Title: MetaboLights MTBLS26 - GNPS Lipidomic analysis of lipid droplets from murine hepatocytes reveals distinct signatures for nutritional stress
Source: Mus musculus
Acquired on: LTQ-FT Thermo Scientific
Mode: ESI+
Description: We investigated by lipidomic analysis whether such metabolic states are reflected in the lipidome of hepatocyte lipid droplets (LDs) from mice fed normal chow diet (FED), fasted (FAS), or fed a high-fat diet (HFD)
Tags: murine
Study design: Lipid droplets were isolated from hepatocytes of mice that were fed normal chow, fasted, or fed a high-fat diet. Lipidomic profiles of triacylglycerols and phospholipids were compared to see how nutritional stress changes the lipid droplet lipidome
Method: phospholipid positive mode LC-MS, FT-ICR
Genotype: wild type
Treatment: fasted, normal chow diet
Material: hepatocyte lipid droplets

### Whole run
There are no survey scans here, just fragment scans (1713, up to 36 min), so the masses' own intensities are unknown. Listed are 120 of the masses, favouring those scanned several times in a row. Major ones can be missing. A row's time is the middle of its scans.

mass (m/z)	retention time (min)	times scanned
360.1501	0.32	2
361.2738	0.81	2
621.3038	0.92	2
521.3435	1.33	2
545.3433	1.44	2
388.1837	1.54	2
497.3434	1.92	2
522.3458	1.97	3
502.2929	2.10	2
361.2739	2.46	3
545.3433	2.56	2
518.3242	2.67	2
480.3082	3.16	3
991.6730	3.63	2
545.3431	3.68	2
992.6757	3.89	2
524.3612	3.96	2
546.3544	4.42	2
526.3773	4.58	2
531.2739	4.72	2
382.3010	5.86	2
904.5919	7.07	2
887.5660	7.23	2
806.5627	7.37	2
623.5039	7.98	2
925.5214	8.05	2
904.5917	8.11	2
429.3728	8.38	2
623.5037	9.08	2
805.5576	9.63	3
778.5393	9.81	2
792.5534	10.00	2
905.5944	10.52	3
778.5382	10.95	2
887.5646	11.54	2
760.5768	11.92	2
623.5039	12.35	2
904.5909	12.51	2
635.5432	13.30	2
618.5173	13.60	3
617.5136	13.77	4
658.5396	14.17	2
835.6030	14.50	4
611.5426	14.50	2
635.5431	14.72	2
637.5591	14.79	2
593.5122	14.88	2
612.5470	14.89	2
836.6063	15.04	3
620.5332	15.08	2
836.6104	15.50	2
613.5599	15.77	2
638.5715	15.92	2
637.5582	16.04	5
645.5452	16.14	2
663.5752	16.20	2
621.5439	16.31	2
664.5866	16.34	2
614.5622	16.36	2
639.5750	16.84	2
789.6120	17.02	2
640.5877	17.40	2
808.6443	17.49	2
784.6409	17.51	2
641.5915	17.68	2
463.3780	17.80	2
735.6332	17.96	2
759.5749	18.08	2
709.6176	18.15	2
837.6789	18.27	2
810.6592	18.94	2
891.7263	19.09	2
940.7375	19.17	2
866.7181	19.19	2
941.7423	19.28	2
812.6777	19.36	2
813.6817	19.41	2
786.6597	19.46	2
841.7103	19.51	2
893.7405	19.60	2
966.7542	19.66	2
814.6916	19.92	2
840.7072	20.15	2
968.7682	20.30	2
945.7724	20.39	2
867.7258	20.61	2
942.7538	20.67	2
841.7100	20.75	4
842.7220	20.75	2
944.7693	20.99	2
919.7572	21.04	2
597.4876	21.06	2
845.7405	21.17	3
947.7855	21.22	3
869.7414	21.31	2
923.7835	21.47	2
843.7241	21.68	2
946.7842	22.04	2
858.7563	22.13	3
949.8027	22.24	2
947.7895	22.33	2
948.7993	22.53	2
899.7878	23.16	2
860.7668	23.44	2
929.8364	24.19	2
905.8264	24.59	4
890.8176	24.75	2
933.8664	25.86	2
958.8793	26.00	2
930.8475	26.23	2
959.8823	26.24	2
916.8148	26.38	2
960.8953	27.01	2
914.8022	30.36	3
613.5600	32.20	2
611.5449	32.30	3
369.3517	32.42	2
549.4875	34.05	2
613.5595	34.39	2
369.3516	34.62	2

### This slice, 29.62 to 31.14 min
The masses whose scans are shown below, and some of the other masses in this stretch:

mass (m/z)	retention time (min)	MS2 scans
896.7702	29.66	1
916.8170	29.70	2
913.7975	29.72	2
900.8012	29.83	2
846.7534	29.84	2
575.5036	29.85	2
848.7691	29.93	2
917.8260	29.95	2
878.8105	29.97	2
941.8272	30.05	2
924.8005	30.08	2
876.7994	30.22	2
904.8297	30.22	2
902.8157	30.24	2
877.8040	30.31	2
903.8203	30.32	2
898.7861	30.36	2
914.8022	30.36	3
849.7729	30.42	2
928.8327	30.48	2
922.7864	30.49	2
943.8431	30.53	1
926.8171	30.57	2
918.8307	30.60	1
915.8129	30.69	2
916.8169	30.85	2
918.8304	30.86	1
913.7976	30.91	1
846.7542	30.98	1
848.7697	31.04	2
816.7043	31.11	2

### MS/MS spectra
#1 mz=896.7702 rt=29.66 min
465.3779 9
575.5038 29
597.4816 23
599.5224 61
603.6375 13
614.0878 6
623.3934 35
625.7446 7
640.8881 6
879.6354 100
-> Peaks explained: 599.5224 C36H71O6+, 575.5038 C37H67O4+. Best ion formula, uncertain: C57H102NO6+. Some main peaks are unassigned, so the spectrum may be mixed.

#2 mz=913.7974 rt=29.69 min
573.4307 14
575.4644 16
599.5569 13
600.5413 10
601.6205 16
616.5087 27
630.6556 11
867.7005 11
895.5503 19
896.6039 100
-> Best ion formula, uncertain: C57H105N2O6+. Another ion of the same compound would help confirm this. Some main peaks are unassigned, so the spectrum may be mixed.

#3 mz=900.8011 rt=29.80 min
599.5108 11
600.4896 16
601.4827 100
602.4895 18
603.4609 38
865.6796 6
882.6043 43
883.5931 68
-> Best ion formula, uncertain: C57H106NO6+.

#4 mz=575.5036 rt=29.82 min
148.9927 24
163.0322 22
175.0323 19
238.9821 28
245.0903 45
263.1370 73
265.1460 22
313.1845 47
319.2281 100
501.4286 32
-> Fragments: 501.4286 C33H57O3+, 319.2281 C20H31O3+. Best ion formula, uncertain: C37H67O4+. Some main peaks are unassigned, so the spectrum may be mixed.

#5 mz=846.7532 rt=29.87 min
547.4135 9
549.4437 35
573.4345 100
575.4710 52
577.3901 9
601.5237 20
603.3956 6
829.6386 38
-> Best ion formula, uncertain: C53H100NO6+. Some main peaks are unassigned, so the spectrum may be mixed.

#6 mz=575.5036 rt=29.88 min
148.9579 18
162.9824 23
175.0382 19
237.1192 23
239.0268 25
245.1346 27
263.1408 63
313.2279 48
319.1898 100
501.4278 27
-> Best ion formula, uncertain: C37H67O4+. This scan alone may not settle the call. Some main peaks are unassigned, so the spectrum may be mixed.

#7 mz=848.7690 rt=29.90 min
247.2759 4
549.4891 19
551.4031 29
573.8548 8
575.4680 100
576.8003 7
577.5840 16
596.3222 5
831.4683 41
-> Best ion formula, uncertain: C53H102NO6+. Some main peaks are unassigned, so the spectrum may be mixed.

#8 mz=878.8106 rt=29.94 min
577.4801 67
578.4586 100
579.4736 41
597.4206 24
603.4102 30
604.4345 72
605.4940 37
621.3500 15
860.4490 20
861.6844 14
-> Best ion formula, uncertain: C55H108NO6+. This scan alone may not settle the call. Some main peaks are unassigned, so the spectrum may be mixed.

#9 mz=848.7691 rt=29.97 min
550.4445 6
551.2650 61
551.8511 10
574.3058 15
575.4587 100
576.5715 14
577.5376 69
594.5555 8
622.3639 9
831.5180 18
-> Best ion formula, uncertain: C53H102NO6+. This scan alone may not settle the call. Some main peaks are unassigned, so the spectrum may be mixed.

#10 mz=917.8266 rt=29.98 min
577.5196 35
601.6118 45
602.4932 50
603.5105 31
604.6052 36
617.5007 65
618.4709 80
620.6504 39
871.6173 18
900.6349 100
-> Best ion formula, uncertain: C57H109N2O6+. Another ion of the same compound would help confirm this.

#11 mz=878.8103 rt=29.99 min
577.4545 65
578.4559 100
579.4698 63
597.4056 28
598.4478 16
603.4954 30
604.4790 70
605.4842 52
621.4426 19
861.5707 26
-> Best ion formula, uncertain: C55H108NO6+. This scan alone may not settle the call. Some main peaks are unassigned, so the spectrum may be mixed.

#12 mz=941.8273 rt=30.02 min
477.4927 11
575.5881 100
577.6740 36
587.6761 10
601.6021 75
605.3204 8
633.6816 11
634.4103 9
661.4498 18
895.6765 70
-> Best ion formula, uncertain: C59H109N2O6+. Another ion of the same compound would help confirm this.

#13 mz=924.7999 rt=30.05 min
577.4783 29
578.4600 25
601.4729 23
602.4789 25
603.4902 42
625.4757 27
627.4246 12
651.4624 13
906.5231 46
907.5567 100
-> Fragment formulas: 602.4789 C37H64NO5+, 577.4783 C36H65O5+. Best ion formula, uncertain: C59H106NO6+. Some main peaks are unassigned, so the spectrum may be mixed.

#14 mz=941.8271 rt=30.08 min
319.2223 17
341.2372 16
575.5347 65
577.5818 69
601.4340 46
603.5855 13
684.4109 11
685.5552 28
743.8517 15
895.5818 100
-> Best ion formula, uncertain: C59H109N2O6+. Another ion of the same compound would help confirm this.

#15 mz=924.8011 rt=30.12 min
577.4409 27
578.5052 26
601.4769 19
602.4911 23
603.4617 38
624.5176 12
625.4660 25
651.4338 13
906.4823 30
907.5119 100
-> Peaks explained: 603.4617 C37H63O6+, 601.4769 C38H65O5+, 577.4409 C35H61O6+. Best ion formula, uncertain: C59H106NO6+. Class: Glycerolipids.

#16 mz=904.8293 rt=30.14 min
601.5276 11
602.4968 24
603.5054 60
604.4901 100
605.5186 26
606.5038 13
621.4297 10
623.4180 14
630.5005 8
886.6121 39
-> Best ion formula, uncertain: C57H110NO6+. This scan alone may not settle the call. Some main peaks are unassigned, so the spectrum may be mixed.

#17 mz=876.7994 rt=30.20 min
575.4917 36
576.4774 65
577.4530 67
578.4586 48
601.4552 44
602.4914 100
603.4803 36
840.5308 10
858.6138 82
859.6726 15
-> Best ion formula, uncertain: C55H106NO6+. This scan alone may not settle the call. Some main peaks are unassigned, so the spectrum may be mixed.

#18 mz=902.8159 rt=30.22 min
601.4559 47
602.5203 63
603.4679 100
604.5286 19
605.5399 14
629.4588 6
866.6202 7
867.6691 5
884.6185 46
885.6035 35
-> Best ion formula, uncertain: C57H108NO6+. Some main peaks are unassigned, so the spectrum may be mixed.

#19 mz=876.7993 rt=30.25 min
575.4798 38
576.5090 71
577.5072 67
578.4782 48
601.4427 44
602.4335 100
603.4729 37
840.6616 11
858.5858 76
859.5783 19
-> Best ion formula, uncertain: C55H106NO6+. Some main peaks are unassigned, so the spectrum may be mixed.

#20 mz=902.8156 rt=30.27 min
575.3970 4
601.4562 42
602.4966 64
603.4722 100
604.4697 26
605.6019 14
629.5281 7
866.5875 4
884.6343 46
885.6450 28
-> The ion is C57H108NO6+. This scan alone may not settle the call. Some main peaks are unassigned, so the spectrum may be mixed.

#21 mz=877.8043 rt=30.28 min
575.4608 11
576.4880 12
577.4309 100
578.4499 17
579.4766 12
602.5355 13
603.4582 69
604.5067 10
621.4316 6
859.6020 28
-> Best ion formula, uncertain: C55H106NO6+. The selected precursor is its M+1 isotope peak.

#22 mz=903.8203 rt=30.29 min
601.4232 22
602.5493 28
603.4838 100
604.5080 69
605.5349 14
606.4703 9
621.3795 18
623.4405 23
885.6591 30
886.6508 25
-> Best ion formula, uncertain: C57H108NO6+. The selected precursor is its M+1 isotope peak.

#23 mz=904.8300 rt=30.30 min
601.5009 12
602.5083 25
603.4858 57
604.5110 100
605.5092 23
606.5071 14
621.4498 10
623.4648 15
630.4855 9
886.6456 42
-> Best ion formula, uncertain: C57H108NO6+. The selected precursor is its M+2 isotope peak.

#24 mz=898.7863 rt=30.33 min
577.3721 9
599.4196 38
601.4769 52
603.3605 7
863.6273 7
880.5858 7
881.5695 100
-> Best ion formula, uncertain: C57H104NO6+. This scan alone may not settle the call. Some main peaks are unassigned, so the spectrum may be mixed.

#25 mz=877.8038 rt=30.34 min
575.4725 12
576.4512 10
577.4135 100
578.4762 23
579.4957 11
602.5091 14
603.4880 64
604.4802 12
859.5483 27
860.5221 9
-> Best ion formula, uncertain: C55H106NO6+. The selected precursor is its M+1 isotope peak.

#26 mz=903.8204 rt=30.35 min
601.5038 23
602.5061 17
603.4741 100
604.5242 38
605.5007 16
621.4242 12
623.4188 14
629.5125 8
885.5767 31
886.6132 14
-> Best ion formula, uncertain: C57H108NO6+. The selected precursor is its M+1 isotope peak.

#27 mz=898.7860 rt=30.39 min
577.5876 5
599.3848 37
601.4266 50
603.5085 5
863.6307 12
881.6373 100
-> Best ion formula, uncertain: C57H104NO6+. This scan alone may not settle the call. Some main peaks are unassigned, so the spectrum may be mixed.

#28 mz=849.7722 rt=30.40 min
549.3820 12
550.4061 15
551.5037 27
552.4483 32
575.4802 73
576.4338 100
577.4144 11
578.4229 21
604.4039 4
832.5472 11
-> Best ion formula, uncertain: C53H102NO6+. The selected precursor is its M+1 isotope peak.

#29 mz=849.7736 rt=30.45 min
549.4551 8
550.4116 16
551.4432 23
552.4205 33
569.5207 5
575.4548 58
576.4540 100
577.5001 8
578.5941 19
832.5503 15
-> Best ion formula, uncertain: C53H102NO6+. The selected precursor is its M+1 isotope peak.

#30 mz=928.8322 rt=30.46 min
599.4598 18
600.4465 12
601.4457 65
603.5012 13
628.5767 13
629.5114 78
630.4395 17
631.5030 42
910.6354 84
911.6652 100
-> Best ion formula, uncertain: C59H110NO6+. Some main peaks are unassigned, so the spectrum may be mixed.

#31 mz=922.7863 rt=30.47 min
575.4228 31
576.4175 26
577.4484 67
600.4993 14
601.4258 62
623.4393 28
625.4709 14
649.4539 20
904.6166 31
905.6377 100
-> Best ion formula, uncertain: C59H104NO6+. Some main peaks are unassigned, so the spectrum may be mixed.

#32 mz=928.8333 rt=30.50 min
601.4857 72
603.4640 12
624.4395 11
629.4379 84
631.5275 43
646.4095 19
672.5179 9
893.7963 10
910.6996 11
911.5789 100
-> Best ion formula, uncertain: C59H110NO6+. Some main peaks are unassigned, so the spectrum may be mixed.

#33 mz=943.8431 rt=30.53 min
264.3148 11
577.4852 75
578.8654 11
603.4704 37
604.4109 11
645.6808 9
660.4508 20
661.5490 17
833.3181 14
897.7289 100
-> Best ion formula, uncertain: C59H111N2O6+. Another ion of the same compound would help confirm this. Some main peaks are unassigned, so the spectrum may be mixed.

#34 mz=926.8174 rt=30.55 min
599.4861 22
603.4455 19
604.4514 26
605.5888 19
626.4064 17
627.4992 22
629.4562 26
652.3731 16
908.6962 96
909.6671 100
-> Best ion formula, uncertain: C59H108NO6+. Some main peaks are unassigned, so the spectrum may be mixed.

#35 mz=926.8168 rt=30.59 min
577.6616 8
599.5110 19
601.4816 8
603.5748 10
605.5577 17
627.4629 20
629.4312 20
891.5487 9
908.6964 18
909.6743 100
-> Best ion formula, uncertain: C59H108NO6+. Some main peaks are unassigned, so the spectrum may be mixed.

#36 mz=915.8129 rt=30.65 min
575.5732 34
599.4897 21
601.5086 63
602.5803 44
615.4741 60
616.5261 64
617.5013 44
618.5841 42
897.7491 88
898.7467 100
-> Best ion formula, uncertain: C57H107N2O6+. Another ion of the same compound would help confirm this.

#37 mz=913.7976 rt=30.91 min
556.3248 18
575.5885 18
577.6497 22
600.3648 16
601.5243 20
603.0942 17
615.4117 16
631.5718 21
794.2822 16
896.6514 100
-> Best ion formula, uncertain: C57H105N2O6+. Another ion of the same compound would help confirm this. Some main peaks are unassigned, so the spectrum may be mixed.

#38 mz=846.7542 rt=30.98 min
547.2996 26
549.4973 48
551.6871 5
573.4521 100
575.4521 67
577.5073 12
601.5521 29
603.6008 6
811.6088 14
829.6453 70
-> Best ion formula, uncertain: C53H100NO6+. This scan alone may not settle the call. Some main peaks are unassigned, so the spectrum may be mixed.

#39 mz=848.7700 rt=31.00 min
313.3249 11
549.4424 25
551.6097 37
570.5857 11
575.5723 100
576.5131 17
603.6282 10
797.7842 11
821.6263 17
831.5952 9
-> Best ion formula, uncertain: C53H102NO6+. This scan alone may not settle the call.

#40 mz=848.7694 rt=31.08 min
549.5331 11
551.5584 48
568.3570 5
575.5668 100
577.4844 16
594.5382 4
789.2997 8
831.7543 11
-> Best ion formula, uncertain: C53H102NO6+. This scan alone may not settle the call.

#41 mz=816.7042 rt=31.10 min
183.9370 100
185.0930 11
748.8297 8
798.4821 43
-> Best ion formula, uncertain: C47H96N2O6P+. The selected precursor is its M+1 isotope peak.

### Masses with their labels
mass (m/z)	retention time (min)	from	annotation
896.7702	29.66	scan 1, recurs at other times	tentatively C57H102NO6+ (the spectrum may be mixed) (perhaps background, or a peak's tail)
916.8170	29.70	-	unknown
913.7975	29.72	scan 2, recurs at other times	tentatively C57H105N2O6+ (the spectrum may be mixed) (perhaps background, or a peak's tail)
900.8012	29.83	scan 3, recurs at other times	tentatively C57H106NO6+ (perhaps background, or a peak's tail)
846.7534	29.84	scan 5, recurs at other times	tentatively C53H100NO6+ (the spectrum may be mixed) (perhaps background, or a peak's tail)
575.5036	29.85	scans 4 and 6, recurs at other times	tentatively C37H67O4+ (the spectrum may be mixed) (perhaps background, or a peak's tail)
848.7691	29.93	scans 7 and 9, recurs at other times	tentatively C53H102NO6+ (the spectrum may be mixed) (perhaps background, or a peak's tail)
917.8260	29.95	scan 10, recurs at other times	tentatively C57H109N2O6+ (perhaps background, or a peak's tail)
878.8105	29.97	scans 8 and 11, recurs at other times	tentatively C55H108NO6+ (the spectrum may be mixed) (perhaps background, or a peak's tail)
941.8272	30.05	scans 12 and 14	tentatively C59H109N2O6+
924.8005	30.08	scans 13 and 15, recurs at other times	tentatively C59H106NO6+ (the spectrum may be mixed) (perhaps background, or a peak's tail)
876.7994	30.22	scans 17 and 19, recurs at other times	tentatively C55H106NO6+ (the spectrum may be mixed) (perhaps background, or a peak's tail)
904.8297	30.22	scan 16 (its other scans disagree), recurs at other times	tentatively C57H110NO6+ (the spectrum may be mixed) (perhaps background, or a peak's tail)
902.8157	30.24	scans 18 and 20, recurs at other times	tentatively C57H108NO6+ (the spectrum may be mixed) (perhaps background, or a peak's tail)
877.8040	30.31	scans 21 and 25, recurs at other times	perhaps an isotope peak of C55H106NO6+ (perhaps background, or a peak's tail)
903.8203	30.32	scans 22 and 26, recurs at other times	perhaps an isotope peak of C57H108NO6+ (perhaps background, or a peak's tail)
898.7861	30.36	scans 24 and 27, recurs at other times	tentatively C57H104NO6+ (the spectrum may be mixed) (perhaps background, or a peak's tail)
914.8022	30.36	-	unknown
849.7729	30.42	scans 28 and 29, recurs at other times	perhaps an isotope peak of C53H102NO6+ (perhaps background, or a peak's tail)
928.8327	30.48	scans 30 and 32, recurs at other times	tentatively C59H110NO6+ (the spectrum may be mixed) (perhaps background, or a peak's tail)
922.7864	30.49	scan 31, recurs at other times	tentatively C59H104NO6+ (the spectrum may be mixed) (perhaps background, or a peak's tail)
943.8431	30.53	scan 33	tentatively C59H111N2O6+ (the spectrum may be mixed)
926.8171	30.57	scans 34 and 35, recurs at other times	tentatively C59H108NO6+ (the spectrum may be mixed) (perhaps background, or a peak's tail)
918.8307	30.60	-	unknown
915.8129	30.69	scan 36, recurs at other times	tentatively C57H107N2O6+ (perhaps background, or a peak's tail)
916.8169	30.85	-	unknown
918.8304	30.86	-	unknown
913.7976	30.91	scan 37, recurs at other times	tentatively C57H105N2O6+ (the spectrum may be mixed) (perhaps background, or a peak's tail)
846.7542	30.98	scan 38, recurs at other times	tentatively C53H100NO6+ (the spectrum may be mixed) (perhaps background, or a peak's tail)
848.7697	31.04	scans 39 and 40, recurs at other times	tentatively C53H102NO6+ (perhaps background, or a peak's tail)
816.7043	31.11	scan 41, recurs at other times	perhaps an isotope peak of C47H96N2O6P+ (perhaps background, or a peak's tail)